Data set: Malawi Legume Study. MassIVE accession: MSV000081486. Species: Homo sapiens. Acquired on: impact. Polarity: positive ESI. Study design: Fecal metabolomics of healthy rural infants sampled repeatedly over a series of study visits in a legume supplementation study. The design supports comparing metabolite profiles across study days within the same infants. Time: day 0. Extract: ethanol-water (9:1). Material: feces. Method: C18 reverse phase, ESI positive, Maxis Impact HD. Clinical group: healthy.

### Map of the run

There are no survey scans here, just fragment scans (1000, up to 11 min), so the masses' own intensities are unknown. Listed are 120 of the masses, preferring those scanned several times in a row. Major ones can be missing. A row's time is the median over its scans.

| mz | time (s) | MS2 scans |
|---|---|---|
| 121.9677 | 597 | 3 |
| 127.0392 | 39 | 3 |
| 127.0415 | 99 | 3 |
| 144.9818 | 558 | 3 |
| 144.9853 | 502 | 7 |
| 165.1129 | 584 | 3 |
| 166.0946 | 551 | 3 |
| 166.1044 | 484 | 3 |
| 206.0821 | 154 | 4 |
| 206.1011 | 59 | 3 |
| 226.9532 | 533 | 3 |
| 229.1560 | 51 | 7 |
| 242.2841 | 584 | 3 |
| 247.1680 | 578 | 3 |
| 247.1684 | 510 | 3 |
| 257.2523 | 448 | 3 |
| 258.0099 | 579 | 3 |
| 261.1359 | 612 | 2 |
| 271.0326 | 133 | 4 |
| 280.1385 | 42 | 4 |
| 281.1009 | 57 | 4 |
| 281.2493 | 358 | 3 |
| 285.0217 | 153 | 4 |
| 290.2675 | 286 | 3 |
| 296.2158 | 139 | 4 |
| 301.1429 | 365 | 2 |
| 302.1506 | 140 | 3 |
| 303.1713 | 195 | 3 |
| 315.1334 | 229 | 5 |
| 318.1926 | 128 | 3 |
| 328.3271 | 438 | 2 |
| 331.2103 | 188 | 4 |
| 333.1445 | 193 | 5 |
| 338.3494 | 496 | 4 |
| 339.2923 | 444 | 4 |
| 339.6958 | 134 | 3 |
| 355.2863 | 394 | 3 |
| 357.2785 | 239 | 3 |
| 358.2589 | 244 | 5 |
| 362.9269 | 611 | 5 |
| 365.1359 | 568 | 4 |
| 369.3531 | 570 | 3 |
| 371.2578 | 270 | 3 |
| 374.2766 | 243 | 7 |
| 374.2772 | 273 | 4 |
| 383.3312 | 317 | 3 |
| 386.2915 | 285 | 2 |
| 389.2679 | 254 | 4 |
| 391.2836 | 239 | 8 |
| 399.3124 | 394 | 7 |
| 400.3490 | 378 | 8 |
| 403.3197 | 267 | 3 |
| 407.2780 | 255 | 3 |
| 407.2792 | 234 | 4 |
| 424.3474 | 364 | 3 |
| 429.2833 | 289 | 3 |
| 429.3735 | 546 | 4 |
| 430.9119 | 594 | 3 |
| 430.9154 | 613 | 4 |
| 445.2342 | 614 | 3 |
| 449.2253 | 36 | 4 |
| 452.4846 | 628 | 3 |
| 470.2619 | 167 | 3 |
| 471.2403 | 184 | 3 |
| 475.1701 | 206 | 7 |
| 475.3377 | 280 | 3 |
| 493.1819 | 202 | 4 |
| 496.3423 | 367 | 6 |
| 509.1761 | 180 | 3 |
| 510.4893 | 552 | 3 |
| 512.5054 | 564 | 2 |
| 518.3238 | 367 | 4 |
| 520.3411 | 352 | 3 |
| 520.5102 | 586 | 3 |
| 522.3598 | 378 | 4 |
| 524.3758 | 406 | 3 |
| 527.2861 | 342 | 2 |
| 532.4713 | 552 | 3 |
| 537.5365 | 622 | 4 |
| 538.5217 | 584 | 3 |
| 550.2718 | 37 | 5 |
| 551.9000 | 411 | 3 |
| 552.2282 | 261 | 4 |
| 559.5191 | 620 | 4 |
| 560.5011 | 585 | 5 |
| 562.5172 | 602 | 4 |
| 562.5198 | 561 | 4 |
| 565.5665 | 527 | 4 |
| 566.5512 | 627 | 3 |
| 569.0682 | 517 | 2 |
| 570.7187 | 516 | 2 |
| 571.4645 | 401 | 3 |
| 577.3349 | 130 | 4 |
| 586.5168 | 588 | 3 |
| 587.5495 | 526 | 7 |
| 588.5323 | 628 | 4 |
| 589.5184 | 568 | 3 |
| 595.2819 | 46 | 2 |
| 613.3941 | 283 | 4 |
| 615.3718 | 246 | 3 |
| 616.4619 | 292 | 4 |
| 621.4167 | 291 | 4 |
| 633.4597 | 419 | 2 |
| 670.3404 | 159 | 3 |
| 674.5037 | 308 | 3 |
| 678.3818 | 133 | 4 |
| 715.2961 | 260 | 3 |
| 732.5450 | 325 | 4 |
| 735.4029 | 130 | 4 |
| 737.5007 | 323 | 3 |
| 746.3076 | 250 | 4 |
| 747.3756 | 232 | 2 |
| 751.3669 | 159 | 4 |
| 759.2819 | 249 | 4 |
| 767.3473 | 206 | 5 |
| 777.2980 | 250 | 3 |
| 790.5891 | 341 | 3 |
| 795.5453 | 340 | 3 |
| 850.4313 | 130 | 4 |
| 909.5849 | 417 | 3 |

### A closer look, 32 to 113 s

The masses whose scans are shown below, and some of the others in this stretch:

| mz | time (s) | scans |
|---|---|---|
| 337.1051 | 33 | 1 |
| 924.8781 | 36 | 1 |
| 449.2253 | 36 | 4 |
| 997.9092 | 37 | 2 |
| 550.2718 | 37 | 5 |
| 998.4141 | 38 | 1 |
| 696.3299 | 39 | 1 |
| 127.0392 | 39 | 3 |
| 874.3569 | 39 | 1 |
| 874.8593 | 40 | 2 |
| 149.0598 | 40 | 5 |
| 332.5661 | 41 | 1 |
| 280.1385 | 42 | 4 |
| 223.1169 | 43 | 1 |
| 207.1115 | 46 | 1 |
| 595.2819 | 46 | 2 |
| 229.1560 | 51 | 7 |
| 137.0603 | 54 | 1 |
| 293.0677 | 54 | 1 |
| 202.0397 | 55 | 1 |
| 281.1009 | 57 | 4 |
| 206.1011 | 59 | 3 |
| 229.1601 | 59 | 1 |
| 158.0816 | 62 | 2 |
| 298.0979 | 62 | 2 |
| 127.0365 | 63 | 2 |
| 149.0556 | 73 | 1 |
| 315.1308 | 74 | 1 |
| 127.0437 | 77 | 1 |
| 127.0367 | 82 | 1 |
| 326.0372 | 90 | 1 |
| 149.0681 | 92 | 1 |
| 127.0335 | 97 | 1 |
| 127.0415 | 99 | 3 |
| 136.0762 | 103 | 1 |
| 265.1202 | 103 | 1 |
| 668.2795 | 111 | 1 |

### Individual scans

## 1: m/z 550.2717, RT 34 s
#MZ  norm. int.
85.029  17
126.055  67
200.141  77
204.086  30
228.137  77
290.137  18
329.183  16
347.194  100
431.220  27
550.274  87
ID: Losses from the precursor: C8H13NO5 to 347.194.

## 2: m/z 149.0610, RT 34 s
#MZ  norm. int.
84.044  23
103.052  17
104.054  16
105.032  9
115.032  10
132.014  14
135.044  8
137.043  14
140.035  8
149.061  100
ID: Composition C9H9O2+; not identified further. This scan alone may not settle the call.

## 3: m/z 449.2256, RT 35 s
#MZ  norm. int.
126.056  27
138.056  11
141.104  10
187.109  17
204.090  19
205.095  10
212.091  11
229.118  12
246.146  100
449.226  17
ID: Tentative composition C18H33N4O9+. This scan alone may not settle the call.
Assigned peaks: 126.056 C6H8NO2+; 138.056 C7H8NO2+; 141.104 C7H13N2O+; 187.109 C8H15N2O3+; 205.095 C6H13N4O4+; 229.118 C10H17N2O4+; 246.146 C10H20N3O4+; 449.226 C18H33N4O9+ precursor

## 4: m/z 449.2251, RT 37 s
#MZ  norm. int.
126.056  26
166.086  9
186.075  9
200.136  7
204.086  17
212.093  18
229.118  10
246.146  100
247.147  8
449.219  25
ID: Tentative composition C18H33N4O9+.
Assigned peaks: 126.056 C6H8NO2+; 166.086 C9H12NO2+; 212.093 C10H14NO4+; 229.118 C10H17N2O4+; 246.146 C10H20N3O4+
Chance of each structure for C18H32N4O9 [M+H]+: CC(=O)NC1C(NC(=O)CC(N)C(=O)NC(CC(C)C)C(=O)O)OC(CO)C(O)C1O (in silico) (0.06); CCC(C)C(NC(=O)C(N)CC(=O)NC1OC(CO)C(O)C(O)C1NC(C)=O)C(=O)O (in silico) (0.04); other (0.90)

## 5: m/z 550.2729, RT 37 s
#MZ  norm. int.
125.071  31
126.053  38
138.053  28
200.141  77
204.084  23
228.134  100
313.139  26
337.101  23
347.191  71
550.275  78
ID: Losses from the precursor: C8H13NO5 to 347.191.

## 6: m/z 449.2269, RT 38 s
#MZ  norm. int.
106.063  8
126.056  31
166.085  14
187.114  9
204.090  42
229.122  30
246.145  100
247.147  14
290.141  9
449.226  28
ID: Tentative composition C18H33N4O9+. This scan alone may not settle the call.
Assigned peaks: 126.056 C6H8NO2+; 187.114 C13H15O+; 246.145 C10H20N3O4+; 290.141 C16H20NO4+; 449.226 C18H33N4O9+ precursor

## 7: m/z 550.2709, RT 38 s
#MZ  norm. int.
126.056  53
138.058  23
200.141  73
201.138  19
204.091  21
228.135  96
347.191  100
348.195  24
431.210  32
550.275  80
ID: Losses from the precursor: C8H13NO5 to 347.191.

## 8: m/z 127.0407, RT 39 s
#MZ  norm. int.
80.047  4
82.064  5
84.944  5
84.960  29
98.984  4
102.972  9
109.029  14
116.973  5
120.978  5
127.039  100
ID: Likely inorganic or metal-containing ion. This scan alone may not settle the call.

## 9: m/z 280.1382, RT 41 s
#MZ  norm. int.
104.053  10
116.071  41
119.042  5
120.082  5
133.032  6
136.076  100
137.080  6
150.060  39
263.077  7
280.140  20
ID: Ranked ion formulas (unconfirmed): C15H22NO2S+ 0.24. Small ions: 120.082 C8H10N+, 116.071 C5H10NO2+.

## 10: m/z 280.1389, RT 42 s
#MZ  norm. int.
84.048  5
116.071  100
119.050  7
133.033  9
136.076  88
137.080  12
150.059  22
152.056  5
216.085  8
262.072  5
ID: Ranked ion formulas (unconfirmed): C15H22NO2S+ 0.09; C12H26NO2S2+ 0.08. Small ions: 116.071 C5H10NO2+.

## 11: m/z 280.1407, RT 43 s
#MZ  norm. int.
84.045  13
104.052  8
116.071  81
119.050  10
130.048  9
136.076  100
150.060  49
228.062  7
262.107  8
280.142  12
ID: Ranked ion formulas (unconfirmed): C12H26NO2S2+ 0.10. Small ions: 116.071 C5H10NO2+, 84.045 C4H6NO+.

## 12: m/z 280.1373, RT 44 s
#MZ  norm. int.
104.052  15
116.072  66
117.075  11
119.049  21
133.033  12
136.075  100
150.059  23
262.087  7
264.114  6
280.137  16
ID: Ranked ion formulas (unconfirmed): C15H22NO2S+ 0.53. Top candidate: [M+H]+ of C15H21NO2S. Assuming C15H22NO2S+: assigned product ions: 150.059 C5H12NO2S+, 136.075 C8H10NO+, 133.033 C5H9O2S+, 119.049 C8H7O+, 116.072 C5H10NO2+, 104.052 C4H10NS+.

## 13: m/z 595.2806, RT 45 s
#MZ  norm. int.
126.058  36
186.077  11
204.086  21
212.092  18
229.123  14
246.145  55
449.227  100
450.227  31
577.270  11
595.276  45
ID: Losses from the precursor: H2O to 577.270, C6H10O4 to 449.227.

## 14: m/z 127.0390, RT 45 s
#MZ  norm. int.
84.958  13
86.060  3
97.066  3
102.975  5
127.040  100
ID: Tentative composition C6H7O3+. This scan alone may not settle the call.

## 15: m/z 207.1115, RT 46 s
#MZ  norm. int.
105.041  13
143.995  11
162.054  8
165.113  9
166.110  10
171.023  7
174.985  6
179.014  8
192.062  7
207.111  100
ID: Tentative composition C9H16N2NaO2+. This ion alone may not settle the call.

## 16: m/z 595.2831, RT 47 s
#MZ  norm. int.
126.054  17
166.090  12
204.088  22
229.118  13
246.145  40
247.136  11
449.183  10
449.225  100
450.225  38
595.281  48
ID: Losses from the precursor: C6H10O4 to 449.225.

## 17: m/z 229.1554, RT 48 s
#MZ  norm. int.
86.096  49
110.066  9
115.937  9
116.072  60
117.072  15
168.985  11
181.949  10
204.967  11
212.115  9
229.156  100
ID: Ion C11H21N2O3+, likely [M+H]+ of C11H20N2O3; structure open.

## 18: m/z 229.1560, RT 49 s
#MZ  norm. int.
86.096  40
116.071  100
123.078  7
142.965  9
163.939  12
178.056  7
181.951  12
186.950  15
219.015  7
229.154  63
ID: Ion C11H21N2O3+, likely [M+H]+ of C11H20N2O3; structure open.
Assigned peaks: 86.096 C5H12N+; 116.071 C5H10NO2+; 123.078 C3H11N2O3+; 229.154 C11H21N2O3+ precursor
Chance of each structure for C11H20N2O3 [M+H]+: H-Ile-Pro-OH, CCC(C)C(N)C(=O)N1CCCC1C(=O)O (0.21); Leucylproline, CC(C)CC(N)C(=O)N1CCCC1C(=O)O (0.06); other (0.73)

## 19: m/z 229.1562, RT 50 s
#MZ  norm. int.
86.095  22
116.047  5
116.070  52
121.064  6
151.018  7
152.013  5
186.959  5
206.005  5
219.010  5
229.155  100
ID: Ion C11H21N2O3+, likely [M+H]+ of C11H20N2O3; structure open. Likely class: Carboxylic acids and derivatives. This scan alone may not settle the call.
Assigned peaks: 116.070 C5H10NO2+; 121.064 C8H9O+; 229.155 C11H21N2O3+ precursor
Chance of each structure for C11H20N2O3 [M+H]+: H-Ile-Pro-OH, CCC(C)C(N)C(=O)N1CCCC1C(=O)O (0.09); Leucylproline, CC(C)CC(N)C(=O)N1CCCC1C(=O)O (0.07); other (0.84)

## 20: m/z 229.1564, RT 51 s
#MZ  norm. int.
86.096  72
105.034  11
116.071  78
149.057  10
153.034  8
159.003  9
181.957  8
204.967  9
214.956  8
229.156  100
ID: Ion C11H21N2O3+, likely [M+H]+ of C11H20N2O3; structure open.
Assigned peaks: 86.096 C5H12N+; 105.034 C7H5O+; 116.071 C5H10NO2+; 229.156 C11H21N2O3+ precursor
Chance of each structure for C11H20N2O3 [M+H]+: Leucylproline, CC(C)CC(N)C(=O)N1CCCC1C(=O)O (0.15); H-Ile-Pro-OH, CCC(C)C(N)C(=O)N1CCCC1C(=O)O (0.11); other (0.74)

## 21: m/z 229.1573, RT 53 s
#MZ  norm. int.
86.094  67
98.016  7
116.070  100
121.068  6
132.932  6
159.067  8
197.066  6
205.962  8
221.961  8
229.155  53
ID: Ion C11H21N2O3+, likely [M+H]+ of C11H20N2O3; structure open. This scan alone may not settle the call.
Assigned peaks: 116.070 C5H10NO2+; 229.155 C11H21N2O3+ precursor
Chance of each structure for C11H20N2O3 [M+H]+: Leucylproline, CC(C)CC(N)C(=O)N1CCCC1C(=O)O (0.11); H-Ile-Pro-OH, CCC(C)C(N)C(=O)N1CCCC1C(=O)O (0.10); other (0.79)

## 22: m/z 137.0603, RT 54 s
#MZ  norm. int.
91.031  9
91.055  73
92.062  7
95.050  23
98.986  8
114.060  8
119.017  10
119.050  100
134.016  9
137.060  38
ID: [M+H]+ of C8H8O2; best candidate, uncertain: Phenylacetic acid, O=C(O)Cc1ccccc1.
Assigned peaks: 91.055 C7H7+ (CH2O2 lost); 95.050 C6H7O+ (C2H2O lost); 119.050 C8H7O+ (H2O lost); 137.060 C8H9O2+ precursor
Chance of each structure for C8H8O2 [M+H]+: Phenylacetic acid, O=C(O)Cc1ccccc1 (0.66); 2'-Hydroxyacetophenone, CC(=O)c1ccccc1O (0.05); 3,4-Dihydroxystyrene, C=Cc1ccc(O)c(O)c1 (0.04); other (0.25)

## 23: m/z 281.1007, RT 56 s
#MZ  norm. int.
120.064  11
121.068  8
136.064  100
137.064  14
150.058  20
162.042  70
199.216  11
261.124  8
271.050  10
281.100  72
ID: Ion C10H13N6O4+, likely [M+H]+ of C10H12N6O4; structure open.
Assigned peaks: 162.042 C6H4N5O+; 281.100 C10H13N6O4+ precursor
Chance of each structure for C10H12N6O4 [M+H]+: 3-hydroxy-2-(7H-purin-6-ylcarbamoylamino)butanoic acid, CC(O)C(NC(=O)Nc1ncnc2nc[nH]c12)C(=O)O (0.20); Nc1ncnc2c1ncn2C1OC(NC=O)C(O)C1O (0.04); 5-(6-aminopurin-9-yl)-3,4-dihydroxyoxolane-2-carboxamide, NC(=O)C1OC(n2cnc3c(N)ncnc32)C(O)C1O (0.03); other (0.73)

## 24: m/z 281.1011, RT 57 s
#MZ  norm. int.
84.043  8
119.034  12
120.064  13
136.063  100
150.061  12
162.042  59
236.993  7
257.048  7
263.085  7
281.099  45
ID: Ion C10H13N6O4+, likely [M+H]+ of C10H12N6O4; structure open.
Assigned peaks: 136.063 C5H6N5+; 162.042 C6H4N5O+; 281.099 C10H13N6O4+ precursor
Chance of each structure for C10H12N6O4 [M+H]+: 3-hydroxy-2-(7H-purin-6-ylcarbamoylamino)butanoic acid, CC(O)C(NC(=O)Nc1ncnc2nc[nH]c12)C(=O)O (0.23); CC(O)C(NC(=O)Nc1ncnc2[nH]ncc12)C(=O)O (0.04); 5-(6-aminopurin-9-yl)-3,4-dihydroxyoxolane-2-carboxamide, NC(=O)C1OC(n2cnc3c(N)ncnc32)C(O)C1O (0.03); other (0.70)

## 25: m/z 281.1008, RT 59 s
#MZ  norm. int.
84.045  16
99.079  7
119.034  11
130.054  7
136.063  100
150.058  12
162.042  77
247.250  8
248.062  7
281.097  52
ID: Small ions: 84.045 C4H6NO+. Possible markers: 84.045 (glutamate or glutamine fragment).

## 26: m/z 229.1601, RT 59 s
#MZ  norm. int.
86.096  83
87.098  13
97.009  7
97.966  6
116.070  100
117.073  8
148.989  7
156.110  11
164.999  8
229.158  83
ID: No annotation.

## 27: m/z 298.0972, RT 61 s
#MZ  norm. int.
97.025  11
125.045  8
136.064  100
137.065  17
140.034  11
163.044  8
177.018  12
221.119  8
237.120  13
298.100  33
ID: [M+H]+ of C11H15N5O3S; a weak lead is 5'-methylthioadenosine, CSCC1OC(n2cnc3c(N)ncnc32)C(O)C1O or something close to it.
Assigned peaks: 125.045 C4H5N4O+; 140.034 C6H6NO3+; 163.044 C6H11O3S+; 298.100 C11H16N5O3S+ precursor
Chance of each structure for C11H15N5O3S [M+H]+: 5'-methylthioadenosine, CSCC1OC(n2cnc3c(N)ncnc32)C(O)C1O (0.34); CSC1C(O)C(CO)OC1n1cnc2c(N)ncnc21 (0.07); CC1(n2cnc3c(N)ncnc32)OC(CO)C(O)C1S (0.06); other (0.53)

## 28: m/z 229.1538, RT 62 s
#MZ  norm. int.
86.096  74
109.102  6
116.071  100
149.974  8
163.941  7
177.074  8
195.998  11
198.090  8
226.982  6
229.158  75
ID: Ion C11H21N2O3+, likely [M+H]+ of C11H20N2O3; structure open.
Assigned peaks: 86.096 C5H12N+; 109.102 C8H13+; 116.071 C5H10NO2+; 229.158 C11H21N2O3+ precursor
Chance of each structure for C11H20N2O3 [M+H]+: H-Ile-Pro-OH, CCC(C)C(N)C(=O)N1CCCC1C(=O)O (0.18); Leucylproline, CC(C)CC(N)C(=O)N1CCCC1C(=O)O (0.07); other (0.75)

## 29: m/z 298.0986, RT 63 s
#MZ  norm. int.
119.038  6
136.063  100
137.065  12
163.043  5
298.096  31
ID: [M+H]+ of C11H15N5O3S; best candidate, uncertain: 5'-methylthioadenosine, CSCC1OC(n2cnc3c(N)ncnc32)C(O)C1O.
Assigned peaks: 136.063 C5H6N5+; 163.043 C6H11O3S+; 298.096 C11H16N5O3S+ precursor
Chance of each structure for C11H15N5O3S [M+H]+: 5'-methylthioadenosine, CSCC1OC(n2cnc3c(N)ncnc32)C(O)C1O (0.69); other (0.31)

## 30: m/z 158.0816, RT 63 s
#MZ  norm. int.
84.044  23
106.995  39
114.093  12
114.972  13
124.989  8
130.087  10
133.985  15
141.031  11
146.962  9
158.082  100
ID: Composition C7H12NO3+; not identified further. This scan alone may not settle the call.

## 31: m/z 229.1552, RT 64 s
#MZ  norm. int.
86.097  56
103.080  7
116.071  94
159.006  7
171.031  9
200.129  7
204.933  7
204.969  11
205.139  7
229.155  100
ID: Ion C11H21N2O3+, likely [M+H]+ of C11H20N2O3; structure open. Likely class: Carboxylic acids and derivatives. This scan alone may not settle the call.
Assigned peaks: 86.097 C5H12N+; 116.071 C5H10NO2+; 200.129 C10H18NO3+ (CH3N lost); 229.155 C11H21N2O3+ precursor
Chance of each structure for C11H20N2O3 [M+H]+: H-Ile-Pro-OH, CCC(C)C(N)C(=O)N1CCCC1C(=O)O (0.17); Leucylproline, CC(C)CC(N)C(=O)N1CCCC1C(=O)O (0.13); other (0.70)

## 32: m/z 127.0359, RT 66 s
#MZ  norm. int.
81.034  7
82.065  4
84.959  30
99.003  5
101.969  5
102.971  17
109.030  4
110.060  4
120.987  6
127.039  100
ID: Likely inorganic or metal-containing ion. This scan alone may not settle the call.

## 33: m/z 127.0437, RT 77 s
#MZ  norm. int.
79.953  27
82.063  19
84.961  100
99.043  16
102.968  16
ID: Likely inorganic or metal-containing ion. This scan alone may not settle the call.

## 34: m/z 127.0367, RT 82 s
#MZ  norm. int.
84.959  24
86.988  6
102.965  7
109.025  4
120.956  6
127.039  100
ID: Likely inorganic or metal-containing ion. This scan alone may not settle the call.

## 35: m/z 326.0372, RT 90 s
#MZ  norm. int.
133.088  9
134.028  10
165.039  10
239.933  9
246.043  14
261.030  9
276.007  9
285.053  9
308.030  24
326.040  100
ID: Tentative composition C11H12N5O3S2+. This scan alone may not settle the call.

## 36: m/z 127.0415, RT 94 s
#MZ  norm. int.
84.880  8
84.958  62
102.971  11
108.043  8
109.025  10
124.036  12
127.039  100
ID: Likely inorganic or metal-containing ion. This scan alone may not settle the call.

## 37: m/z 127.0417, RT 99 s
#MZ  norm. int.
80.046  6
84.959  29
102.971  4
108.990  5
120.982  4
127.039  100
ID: Likely inorganic or metal-containing ion. This scan alone may not settle the call.

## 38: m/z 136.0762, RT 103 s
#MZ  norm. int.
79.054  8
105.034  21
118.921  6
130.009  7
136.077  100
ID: Composition C8H10NO+; not identified further.
Assigned peaks: 79.054 C6H7+ (C2H3NO lost); 105.034 C7H5O+ (CH5N lost); 136.077 C8H10NO+ precursor

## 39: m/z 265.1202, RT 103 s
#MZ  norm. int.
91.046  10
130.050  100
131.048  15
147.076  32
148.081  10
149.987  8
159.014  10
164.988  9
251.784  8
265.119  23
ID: [M+H]+ of C13H16N2O4; a weak lead is Phenylacetylglutamine, NC(=O)CCC(NC(=O)Cc1ccccc1)C(=O)O or something close to it.
Assigned peaks: 130.050 C5H8NO3+; 147.076 C5H11N2O3+; 265.119 C13H17N2O4+ precursor
Chance of each structure for C13H16N2O4 [M+H]+: Phenylacetylglutamine, NC(=O)CCC(NC(=O)Cc1ccccc1)C(=O)O (0.34); other (0.66)

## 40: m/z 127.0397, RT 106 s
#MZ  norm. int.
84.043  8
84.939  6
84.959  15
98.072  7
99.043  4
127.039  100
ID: Composition C6H7O3+; not identified further. This scan alone may not settle the call.

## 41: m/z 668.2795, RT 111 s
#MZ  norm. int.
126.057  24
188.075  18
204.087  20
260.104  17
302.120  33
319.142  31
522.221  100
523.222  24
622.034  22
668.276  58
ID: Losses from the precursor: C6H10O4 to 522.221. Small ions: 126.057 C6H8NO2+.

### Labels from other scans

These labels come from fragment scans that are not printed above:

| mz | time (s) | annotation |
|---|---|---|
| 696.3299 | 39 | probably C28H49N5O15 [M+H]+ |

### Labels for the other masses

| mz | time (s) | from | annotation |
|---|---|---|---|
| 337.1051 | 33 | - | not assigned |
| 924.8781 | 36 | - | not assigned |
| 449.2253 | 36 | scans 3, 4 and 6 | tentatively C18H33N4O9+ |
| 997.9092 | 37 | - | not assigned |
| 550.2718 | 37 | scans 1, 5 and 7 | not assigned |
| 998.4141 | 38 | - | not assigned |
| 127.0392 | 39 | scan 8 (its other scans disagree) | probably an inorganic or metal-containing ion |
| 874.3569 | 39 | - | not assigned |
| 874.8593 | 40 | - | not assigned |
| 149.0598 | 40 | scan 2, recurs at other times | probably C9H9O2+ (perhaps background, or a peak's tail) |
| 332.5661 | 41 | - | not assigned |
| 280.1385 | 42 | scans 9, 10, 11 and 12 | not assigned |
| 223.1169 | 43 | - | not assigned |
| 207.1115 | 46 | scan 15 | tentatively C9H16N2NaO2+ |
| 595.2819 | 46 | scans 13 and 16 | not assigned |
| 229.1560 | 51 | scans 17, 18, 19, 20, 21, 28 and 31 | probably C11H20N2O3 [M+H]+ |
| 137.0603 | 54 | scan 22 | tentatively Phenylacetic acid, C8H8O2 [M+H]+ |
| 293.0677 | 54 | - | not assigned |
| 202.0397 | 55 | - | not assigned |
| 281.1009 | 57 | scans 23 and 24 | probably C10H12N6O4 [M+H]+ |
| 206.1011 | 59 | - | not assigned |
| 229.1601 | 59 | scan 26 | not assigned |
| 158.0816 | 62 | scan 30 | probably C7H12NO3+ |
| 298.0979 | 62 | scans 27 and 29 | tentatively 5'-methylthioadenosine or an isomer, C11H15N5O3S [M+H]+ |
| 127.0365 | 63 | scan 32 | probably an inorganic or metal-containing ion |
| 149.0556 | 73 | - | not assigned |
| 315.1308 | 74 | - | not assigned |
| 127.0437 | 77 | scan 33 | probably an inorganic or metal-containing ion |
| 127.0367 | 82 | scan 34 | probably an inorganic or metal-containing ion |
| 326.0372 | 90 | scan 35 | tentatively C11H12N5O3S2+ |
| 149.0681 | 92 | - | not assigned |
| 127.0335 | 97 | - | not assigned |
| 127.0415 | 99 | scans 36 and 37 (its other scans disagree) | probably an inorganic or metal-containing ion |
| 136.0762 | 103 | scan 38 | C8H10NO+ |
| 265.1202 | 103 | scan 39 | tentatively Phenylacetylglutamine or an isomer, C13H16N2O4 [M+H]+ |
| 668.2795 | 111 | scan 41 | not assigned |